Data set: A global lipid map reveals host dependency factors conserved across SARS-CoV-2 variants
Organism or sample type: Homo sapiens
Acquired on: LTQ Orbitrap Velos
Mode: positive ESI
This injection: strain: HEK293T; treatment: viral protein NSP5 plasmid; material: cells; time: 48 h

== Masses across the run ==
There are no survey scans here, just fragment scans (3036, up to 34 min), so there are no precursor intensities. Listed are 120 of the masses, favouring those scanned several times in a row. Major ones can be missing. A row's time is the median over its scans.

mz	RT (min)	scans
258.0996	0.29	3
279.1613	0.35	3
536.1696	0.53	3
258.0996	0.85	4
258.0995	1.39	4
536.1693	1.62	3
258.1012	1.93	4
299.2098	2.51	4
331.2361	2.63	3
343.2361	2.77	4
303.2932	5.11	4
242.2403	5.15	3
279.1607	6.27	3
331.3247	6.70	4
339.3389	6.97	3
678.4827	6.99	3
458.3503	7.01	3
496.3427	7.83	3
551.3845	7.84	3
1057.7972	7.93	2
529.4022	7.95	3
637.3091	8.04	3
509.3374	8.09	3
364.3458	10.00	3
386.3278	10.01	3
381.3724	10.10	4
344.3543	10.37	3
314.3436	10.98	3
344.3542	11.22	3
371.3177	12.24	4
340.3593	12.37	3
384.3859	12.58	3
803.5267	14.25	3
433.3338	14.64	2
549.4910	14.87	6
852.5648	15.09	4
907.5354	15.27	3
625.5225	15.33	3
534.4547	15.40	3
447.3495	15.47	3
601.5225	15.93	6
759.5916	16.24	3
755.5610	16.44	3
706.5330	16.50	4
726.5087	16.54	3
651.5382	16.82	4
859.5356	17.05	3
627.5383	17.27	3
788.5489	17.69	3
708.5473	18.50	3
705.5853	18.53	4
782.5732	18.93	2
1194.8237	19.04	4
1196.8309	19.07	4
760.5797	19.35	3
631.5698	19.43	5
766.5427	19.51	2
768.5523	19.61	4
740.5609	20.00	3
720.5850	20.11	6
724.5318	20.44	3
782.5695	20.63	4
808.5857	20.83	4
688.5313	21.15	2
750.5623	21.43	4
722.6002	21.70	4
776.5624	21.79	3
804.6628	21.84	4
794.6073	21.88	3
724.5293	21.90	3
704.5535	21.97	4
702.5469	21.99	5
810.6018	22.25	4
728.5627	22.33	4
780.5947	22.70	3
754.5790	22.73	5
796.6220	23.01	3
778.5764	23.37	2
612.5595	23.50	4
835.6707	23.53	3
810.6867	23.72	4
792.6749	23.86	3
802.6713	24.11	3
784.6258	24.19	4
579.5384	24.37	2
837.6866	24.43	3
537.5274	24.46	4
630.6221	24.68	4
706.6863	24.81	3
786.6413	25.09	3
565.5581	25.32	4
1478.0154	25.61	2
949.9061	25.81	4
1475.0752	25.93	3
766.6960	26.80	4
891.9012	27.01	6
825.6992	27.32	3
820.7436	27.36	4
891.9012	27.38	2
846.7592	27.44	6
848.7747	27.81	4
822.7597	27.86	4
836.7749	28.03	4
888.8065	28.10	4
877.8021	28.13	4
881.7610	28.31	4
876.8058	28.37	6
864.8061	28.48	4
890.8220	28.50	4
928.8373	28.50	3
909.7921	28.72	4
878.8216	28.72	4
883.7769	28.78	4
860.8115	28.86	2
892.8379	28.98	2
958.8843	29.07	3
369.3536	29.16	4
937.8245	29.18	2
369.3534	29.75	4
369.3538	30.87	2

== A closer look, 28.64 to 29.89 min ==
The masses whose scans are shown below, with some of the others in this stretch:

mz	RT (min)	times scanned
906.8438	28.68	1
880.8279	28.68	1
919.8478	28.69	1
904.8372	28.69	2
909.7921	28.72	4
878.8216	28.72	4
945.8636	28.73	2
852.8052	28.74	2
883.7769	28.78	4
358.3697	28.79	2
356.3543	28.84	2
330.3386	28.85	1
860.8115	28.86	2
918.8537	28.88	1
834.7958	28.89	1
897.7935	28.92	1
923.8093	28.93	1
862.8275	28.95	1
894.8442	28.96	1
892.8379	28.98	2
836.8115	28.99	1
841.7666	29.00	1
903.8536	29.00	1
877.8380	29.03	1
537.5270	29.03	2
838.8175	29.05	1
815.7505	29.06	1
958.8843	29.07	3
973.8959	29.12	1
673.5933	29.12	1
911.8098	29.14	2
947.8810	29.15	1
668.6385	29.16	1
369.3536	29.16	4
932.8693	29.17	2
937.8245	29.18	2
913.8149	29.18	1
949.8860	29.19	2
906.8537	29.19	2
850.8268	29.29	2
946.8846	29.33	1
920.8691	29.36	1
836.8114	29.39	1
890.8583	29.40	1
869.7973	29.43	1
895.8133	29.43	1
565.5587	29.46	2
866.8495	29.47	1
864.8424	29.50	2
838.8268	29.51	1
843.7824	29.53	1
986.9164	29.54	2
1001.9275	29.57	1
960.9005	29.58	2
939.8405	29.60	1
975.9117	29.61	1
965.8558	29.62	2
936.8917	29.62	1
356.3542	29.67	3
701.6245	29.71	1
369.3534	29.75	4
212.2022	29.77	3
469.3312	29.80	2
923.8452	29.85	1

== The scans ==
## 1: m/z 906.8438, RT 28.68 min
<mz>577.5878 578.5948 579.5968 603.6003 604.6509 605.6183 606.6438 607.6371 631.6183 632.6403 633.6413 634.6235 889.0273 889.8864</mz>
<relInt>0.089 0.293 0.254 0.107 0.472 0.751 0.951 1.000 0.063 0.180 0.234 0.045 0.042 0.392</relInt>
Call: Best ion formula, uncertain: C57H110NO6+. What was isolated is the M+2 isotope of that ion.

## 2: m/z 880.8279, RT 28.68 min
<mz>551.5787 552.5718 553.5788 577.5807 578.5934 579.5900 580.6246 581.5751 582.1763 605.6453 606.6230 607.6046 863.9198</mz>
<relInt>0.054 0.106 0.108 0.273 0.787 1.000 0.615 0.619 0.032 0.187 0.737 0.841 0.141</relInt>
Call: Best ion formula, uncertain: C55H108NO6+. What was isolated is the M+2 isotope of that ion.

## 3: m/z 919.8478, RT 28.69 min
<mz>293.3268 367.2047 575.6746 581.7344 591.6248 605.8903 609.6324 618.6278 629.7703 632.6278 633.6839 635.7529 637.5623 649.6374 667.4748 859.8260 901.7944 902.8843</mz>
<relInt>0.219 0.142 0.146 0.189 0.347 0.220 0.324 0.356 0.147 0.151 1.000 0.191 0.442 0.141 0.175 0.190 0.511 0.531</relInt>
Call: Best ion formula, uncertain: C57H111N2O6+. Another ion of the same compound would help confirm this.

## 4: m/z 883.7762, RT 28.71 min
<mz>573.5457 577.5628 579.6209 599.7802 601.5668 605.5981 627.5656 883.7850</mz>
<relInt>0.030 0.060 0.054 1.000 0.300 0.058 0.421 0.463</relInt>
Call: The ion is C55H104NaO6+. A better scan would help confirm this. Much of the strong signal is not assigned to this ion.

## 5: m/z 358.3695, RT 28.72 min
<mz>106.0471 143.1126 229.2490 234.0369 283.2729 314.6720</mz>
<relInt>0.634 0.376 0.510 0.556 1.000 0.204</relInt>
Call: Best ion formula, uncertain: C22H48NO2+.

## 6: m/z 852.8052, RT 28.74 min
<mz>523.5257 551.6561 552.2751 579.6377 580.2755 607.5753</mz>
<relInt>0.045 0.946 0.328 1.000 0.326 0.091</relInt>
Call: The ion is C53H106NO6+.

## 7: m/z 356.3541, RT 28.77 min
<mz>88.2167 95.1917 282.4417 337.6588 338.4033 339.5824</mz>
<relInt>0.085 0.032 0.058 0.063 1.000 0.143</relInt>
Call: The ion is C22H46NO2+. A better scan would help confirm this. Much of the strong signal is not assigned to this ion.

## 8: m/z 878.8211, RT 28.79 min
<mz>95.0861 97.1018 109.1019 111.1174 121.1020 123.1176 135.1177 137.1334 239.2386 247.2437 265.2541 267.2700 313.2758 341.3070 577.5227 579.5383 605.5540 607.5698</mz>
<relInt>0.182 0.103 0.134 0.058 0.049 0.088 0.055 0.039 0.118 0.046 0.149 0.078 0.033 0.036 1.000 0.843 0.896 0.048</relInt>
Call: [M+NH4]+ of TG 52:1, C55H104O6 (rule-based lipid annotation).
Fragment ions:
607.5698 C39H75O4+
605.5540 C39H73O4+
579.5383 C37H71O4+
577.5227 C37H69O4+
267.2700 C18H35O+
265.2541 C18H33O+
247.2437 C18H31+
239.2386 C16H31O+
135.1177 C10H15+
123.1176 C9H15+
121.1020 C9H13+
111.1174 C8H15+
109.1019 C8H13+
97.1018 C7H13+
95.0861 C7H11+

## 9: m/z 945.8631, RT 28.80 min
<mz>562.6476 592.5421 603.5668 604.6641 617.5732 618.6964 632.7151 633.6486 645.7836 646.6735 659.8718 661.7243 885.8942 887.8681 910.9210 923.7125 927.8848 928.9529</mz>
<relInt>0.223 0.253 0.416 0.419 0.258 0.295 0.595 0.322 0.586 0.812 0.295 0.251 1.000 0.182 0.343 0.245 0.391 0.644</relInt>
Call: Best ion formula, uncertain: C59H113N2O6+. Another ion of the same compound would help confirm this.

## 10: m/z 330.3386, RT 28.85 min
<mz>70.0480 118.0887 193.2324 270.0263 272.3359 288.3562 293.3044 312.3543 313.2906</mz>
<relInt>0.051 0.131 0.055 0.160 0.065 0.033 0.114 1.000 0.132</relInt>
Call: Best ion formula, uncertain: C20H44NO2+. Much of the strong signal is not assigned to this ion.

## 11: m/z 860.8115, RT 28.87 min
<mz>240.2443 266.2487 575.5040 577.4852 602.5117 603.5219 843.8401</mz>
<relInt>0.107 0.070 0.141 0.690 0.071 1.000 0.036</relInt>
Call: Best ion formula, uncertain: C55H106NO5+. A better scan would help confirm this.

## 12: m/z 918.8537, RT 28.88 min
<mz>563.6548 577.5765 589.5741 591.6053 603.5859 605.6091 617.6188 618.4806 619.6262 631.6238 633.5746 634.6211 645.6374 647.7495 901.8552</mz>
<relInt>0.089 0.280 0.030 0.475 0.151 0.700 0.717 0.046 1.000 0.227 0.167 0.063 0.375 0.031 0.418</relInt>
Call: Best ion formula, uncertain: C58H112NO6+.

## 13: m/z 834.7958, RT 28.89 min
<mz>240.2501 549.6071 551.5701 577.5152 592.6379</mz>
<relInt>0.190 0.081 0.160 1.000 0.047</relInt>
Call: Best ion formula, uncertain: C53H104NO5+. A better scan would help confirm this.

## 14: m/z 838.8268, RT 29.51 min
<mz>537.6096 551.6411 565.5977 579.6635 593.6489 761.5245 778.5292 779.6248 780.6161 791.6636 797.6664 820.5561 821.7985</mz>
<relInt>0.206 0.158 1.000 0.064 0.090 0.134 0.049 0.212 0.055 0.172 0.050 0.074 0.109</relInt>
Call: Best ion formula, uncertain: C53H108NO5+.

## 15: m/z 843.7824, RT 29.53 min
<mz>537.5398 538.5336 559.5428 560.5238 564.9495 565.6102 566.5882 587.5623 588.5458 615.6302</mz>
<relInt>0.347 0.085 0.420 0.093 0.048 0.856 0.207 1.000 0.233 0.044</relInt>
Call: Best ion formula, uncertain: C53H104NaO5+. Another ion of the same compound would help confirm this.

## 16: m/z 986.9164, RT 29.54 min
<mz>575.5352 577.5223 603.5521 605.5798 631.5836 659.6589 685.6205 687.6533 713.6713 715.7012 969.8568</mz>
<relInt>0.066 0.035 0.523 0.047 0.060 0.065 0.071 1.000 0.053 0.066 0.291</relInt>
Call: Best ion formula, uncertain: C63H120NO6+.
Fragment ions:
715.7012 C48H91O3+
713.6713 C44H89O6+
687.6533 C42H87O6+

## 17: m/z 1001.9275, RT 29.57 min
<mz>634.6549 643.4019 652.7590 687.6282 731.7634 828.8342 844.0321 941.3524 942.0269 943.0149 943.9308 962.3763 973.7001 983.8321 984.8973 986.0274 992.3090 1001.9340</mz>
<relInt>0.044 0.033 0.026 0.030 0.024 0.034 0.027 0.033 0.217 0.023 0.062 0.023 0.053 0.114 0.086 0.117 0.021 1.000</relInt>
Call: Best ion formula, uncertain: C63H121N2O6+. Another ion of the same compound would help confirm this.

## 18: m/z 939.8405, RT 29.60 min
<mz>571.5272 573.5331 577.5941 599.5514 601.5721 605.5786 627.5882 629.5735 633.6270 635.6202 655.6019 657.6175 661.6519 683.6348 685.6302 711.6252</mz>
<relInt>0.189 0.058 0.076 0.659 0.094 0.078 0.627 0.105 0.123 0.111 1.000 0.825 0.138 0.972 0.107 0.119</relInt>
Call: Best ion formula, uncertain: C59H112NaO6+.
Fragment ions:
683.6348 C44H84NaO3+
657.6175 C42H82NaO3+
655.6019 C42H80NaO3+
629.5735 C38H77O6+
577.5941 C39H77O2+

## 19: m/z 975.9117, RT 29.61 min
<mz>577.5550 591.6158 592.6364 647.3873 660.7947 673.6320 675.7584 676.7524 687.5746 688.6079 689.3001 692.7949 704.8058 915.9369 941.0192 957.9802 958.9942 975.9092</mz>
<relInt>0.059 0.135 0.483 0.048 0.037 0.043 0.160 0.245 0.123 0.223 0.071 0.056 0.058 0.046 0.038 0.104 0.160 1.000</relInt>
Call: Best ion formula, uncertain: C61H119N2O6+. Another ion of the same compound would help confirm this.

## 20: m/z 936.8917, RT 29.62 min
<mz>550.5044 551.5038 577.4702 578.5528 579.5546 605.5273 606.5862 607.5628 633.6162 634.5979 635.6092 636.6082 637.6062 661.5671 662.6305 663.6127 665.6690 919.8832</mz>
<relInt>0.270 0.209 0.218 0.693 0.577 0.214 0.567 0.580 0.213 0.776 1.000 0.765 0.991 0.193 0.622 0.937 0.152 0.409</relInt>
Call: The ion is C59H116NO6+. What was isolated is the M+2 isotope of that ion.

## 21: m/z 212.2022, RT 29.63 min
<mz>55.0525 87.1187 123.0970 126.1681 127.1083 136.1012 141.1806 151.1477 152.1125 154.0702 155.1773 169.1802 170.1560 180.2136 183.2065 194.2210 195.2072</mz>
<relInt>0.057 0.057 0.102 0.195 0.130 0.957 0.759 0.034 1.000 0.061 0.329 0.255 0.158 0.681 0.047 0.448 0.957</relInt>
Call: Best ion formula, uncertain: C13H26NO+. A better scan would help confirm this. Much of the strong signal is not assigned to this ion.

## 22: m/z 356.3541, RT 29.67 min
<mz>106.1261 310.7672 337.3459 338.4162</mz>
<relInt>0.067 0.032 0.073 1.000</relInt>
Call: The ion is C22H46NO2+. Much of the strong signal is not assigned to this ion.

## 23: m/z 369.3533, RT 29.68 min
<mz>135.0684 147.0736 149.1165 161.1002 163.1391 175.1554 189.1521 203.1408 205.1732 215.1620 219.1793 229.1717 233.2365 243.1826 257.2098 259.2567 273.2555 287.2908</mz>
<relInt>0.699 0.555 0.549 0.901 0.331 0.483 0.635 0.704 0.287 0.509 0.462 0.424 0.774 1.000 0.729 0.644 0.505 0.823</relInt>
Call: The ion is C27H45+. A better scan would help confirm this. Much of the strong signal is not assigned to this ion.

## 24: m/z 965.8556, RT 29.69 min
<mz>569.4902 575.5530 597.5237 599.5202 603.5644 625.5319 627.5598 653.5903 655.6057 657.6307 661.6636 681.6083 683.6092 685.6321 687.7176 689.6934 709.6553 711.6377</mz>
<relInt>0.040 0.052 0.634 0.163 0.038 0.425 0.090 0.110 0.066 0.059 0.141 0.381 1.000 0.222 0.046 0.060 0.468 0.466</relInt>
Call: Best ion formula, uncertain: C61H114NaO6+. A better scan would help confirm this.

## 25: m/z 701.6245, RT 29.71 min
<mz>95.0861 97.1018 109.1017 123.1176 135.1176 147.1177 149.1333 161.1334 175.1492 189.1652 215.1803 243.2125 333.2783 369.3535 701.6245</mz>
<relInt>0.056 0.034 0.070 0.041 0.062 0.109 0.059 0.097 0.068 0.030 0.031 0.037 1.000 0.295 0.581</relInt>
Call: Tentatively the lipid CE 20:1 (C47H82O2, [M+Na]+).
Fragment ions:
701.6245 C47H82NaO2+ precursor
369.3535 C27H45+
333.2783 C20H38NaO2+
175.1492 C13H19+
161.1334 C12H17+
149.1333 C11H17+
147.1177 C11H15+
135.1176 C10H15+
123.1176 C9H15+
109.1017 C8H13+
95.0861 C7H11+

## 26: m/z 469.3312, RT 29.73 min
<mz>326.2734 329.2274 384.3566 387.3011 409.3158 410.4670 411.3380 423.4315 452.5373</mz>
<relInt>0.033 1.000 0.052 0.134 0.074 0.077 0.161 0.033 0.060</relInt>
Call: Best ion formula, uncertain: C28H46NaO4+. A better scan would help confirm this.

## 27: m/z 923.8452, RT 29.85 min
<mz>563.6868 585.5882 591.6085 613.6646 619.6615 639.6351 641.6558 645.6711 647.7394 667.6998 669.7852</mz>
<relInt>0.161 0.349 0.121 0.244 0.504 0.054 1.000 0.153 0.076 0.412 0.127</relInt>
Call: Best ion formula, uncertain: C59H112NaO5+. Another ion of the same compound would help confirm this.

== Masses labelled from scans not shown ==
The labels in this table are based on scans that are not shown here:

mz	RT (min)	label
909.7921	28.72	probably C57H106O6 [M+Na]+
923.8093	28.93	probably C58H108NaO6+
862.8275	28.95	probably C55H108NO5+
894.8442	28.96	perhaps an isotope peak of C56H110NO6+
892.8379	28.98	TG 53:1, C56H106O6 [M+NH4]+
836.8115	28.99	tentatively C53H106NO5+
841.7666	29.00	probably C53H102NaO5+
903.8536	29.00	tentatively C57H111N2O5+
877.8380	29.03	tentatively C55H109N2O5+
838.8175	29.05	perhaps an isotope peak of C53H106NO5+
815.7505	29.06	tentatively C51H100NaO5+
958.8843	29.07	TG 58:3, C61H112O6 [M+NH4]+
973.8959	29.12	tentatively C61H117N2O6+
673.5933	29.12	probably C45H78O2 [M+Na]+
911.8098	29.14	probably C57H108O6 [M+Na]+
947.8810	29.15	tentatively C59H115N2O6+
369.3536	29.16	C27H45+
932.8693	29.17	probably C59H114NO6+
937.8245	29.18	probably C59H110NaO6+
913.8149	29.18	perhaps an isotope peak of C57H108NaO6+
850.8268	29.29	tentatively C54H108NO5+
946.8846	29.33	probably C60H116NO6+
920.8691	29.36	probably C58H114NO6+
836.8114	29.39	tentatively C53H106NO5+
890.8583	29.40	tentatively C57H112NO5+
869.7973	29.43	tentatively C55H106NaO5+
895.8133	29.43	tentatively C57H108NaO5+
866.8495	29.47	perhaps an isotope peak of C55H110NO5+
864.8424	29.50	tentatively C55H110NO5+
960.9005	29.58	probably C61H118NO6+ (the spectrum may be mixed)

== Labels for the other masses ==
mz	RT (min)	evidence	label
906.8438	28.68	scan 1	perhaps an isotope peak of C57H110NO6+
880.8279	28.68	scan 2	perhaps an isotope peak of C55H108NO6+
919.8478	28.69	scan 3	tentatively C57H111N2O6+
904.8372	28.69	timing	probably [M+NH4]+ of the molecule that gives 909.7921 (C57H106O6)
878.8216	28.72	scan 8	TG 52:1, C55H104O6 [M+NH4]+
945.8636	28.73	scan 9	tentatively C59H113N2O6+
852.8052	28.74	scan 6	probably C53H106NO6+
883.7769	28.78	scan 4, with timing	probably [M+Na]+ of the molecule that gives 878.8216 (TG 52:1)
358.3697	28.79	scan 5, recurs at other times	tentatively C22H48NO2+ (perhaps background, or a peak's tail)
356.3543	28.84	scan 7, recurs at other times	probably C22H46NO2+ (the spectrum may be mixed) (perhaps background, or a peak's tail)
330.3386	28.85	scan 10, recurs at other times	tentatively C20H44NO2+ (the spectrum may be mixed) (perhaps background, or a peak's tail)
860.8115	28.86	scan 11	tentatively C55H106NO5+
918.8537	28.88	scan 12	tentatively C58H112NO6+
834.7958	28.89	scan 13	tentatively C53H104NO5+
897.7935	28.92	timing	probably [M+Na]+ of the molecule that gives 892.8379 (TG 53:1)
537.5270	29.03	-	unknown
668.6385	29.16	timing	probably [M+NH4]+ of the molecule that gives 673.5933 (C45H78O2)
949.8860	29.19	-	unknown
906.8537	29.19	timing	probably [M+NH4]+ of the molecule that gives 911.8098 (C57H108O6)
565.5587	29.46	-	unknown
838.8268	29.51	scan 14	tentatively C53H108NO5+
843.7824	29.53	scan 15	tentatively C53H104NaO5+
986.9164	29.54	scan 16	tentatively C63H120NO6+
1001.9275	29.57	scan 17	tentatively C63H121N2O6+
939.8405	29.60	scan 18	tentatively C59H112NaO6+
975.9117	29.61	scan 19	tentatively C61H119N2O6+
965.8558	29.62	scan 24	tentatively C61H114NaO6+
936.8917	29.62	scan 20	perhaps an isotope peak of C59H116NO6+
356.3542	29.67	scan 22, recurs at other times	probably C22H46NO2+ (the spectrum may be mixed) (perhaps background, or a peak's tail)
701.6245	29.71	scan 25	tentatively CE 20:1, C47H82O2 [M+Na]+
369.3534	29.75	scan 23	probably C27H45+ (the spectrum may be mixed)
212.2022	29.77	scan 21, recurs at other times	tentatively C13H26NO+ (the spectrum may be mixed) (perhaps background, or a peak's tail)
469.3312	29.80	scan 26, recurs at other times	tentatively C28H46NaO4+ (perhaps background, or a peak's tail)
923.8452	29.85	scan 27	tentatively C59H112NaO5+

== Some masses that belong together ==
- At 28.72 min, 2 masses probably come from one molecule, C57H106O6: 909.7921 [M+Na]+ and 904.8372 [M+NH4]+.
- At 28.72 min, 2 masses probably come from one molecule, TG 52:1 (C55H104O6): 878.8216 [M+NH4]+ and 883.7769 [M+Na]+.
- At 28.98 min, 2 masses probably come from one molecule, TG 53:1 (C56H106O6): 892.8379 [M+NH4]+ and 897.7935 [M+Na]+.
- At 29.12 min, 2 masses probably come from one molecule, C45H78O2: 673.5933 [M+Na]+ and 668.6385 [M+NH4]+.
- At 29.14 min, 2 masses probably come from one molecule, C57H108O6: 911.8098 [M+Na]+ and 906.8537 [M+NH4]+.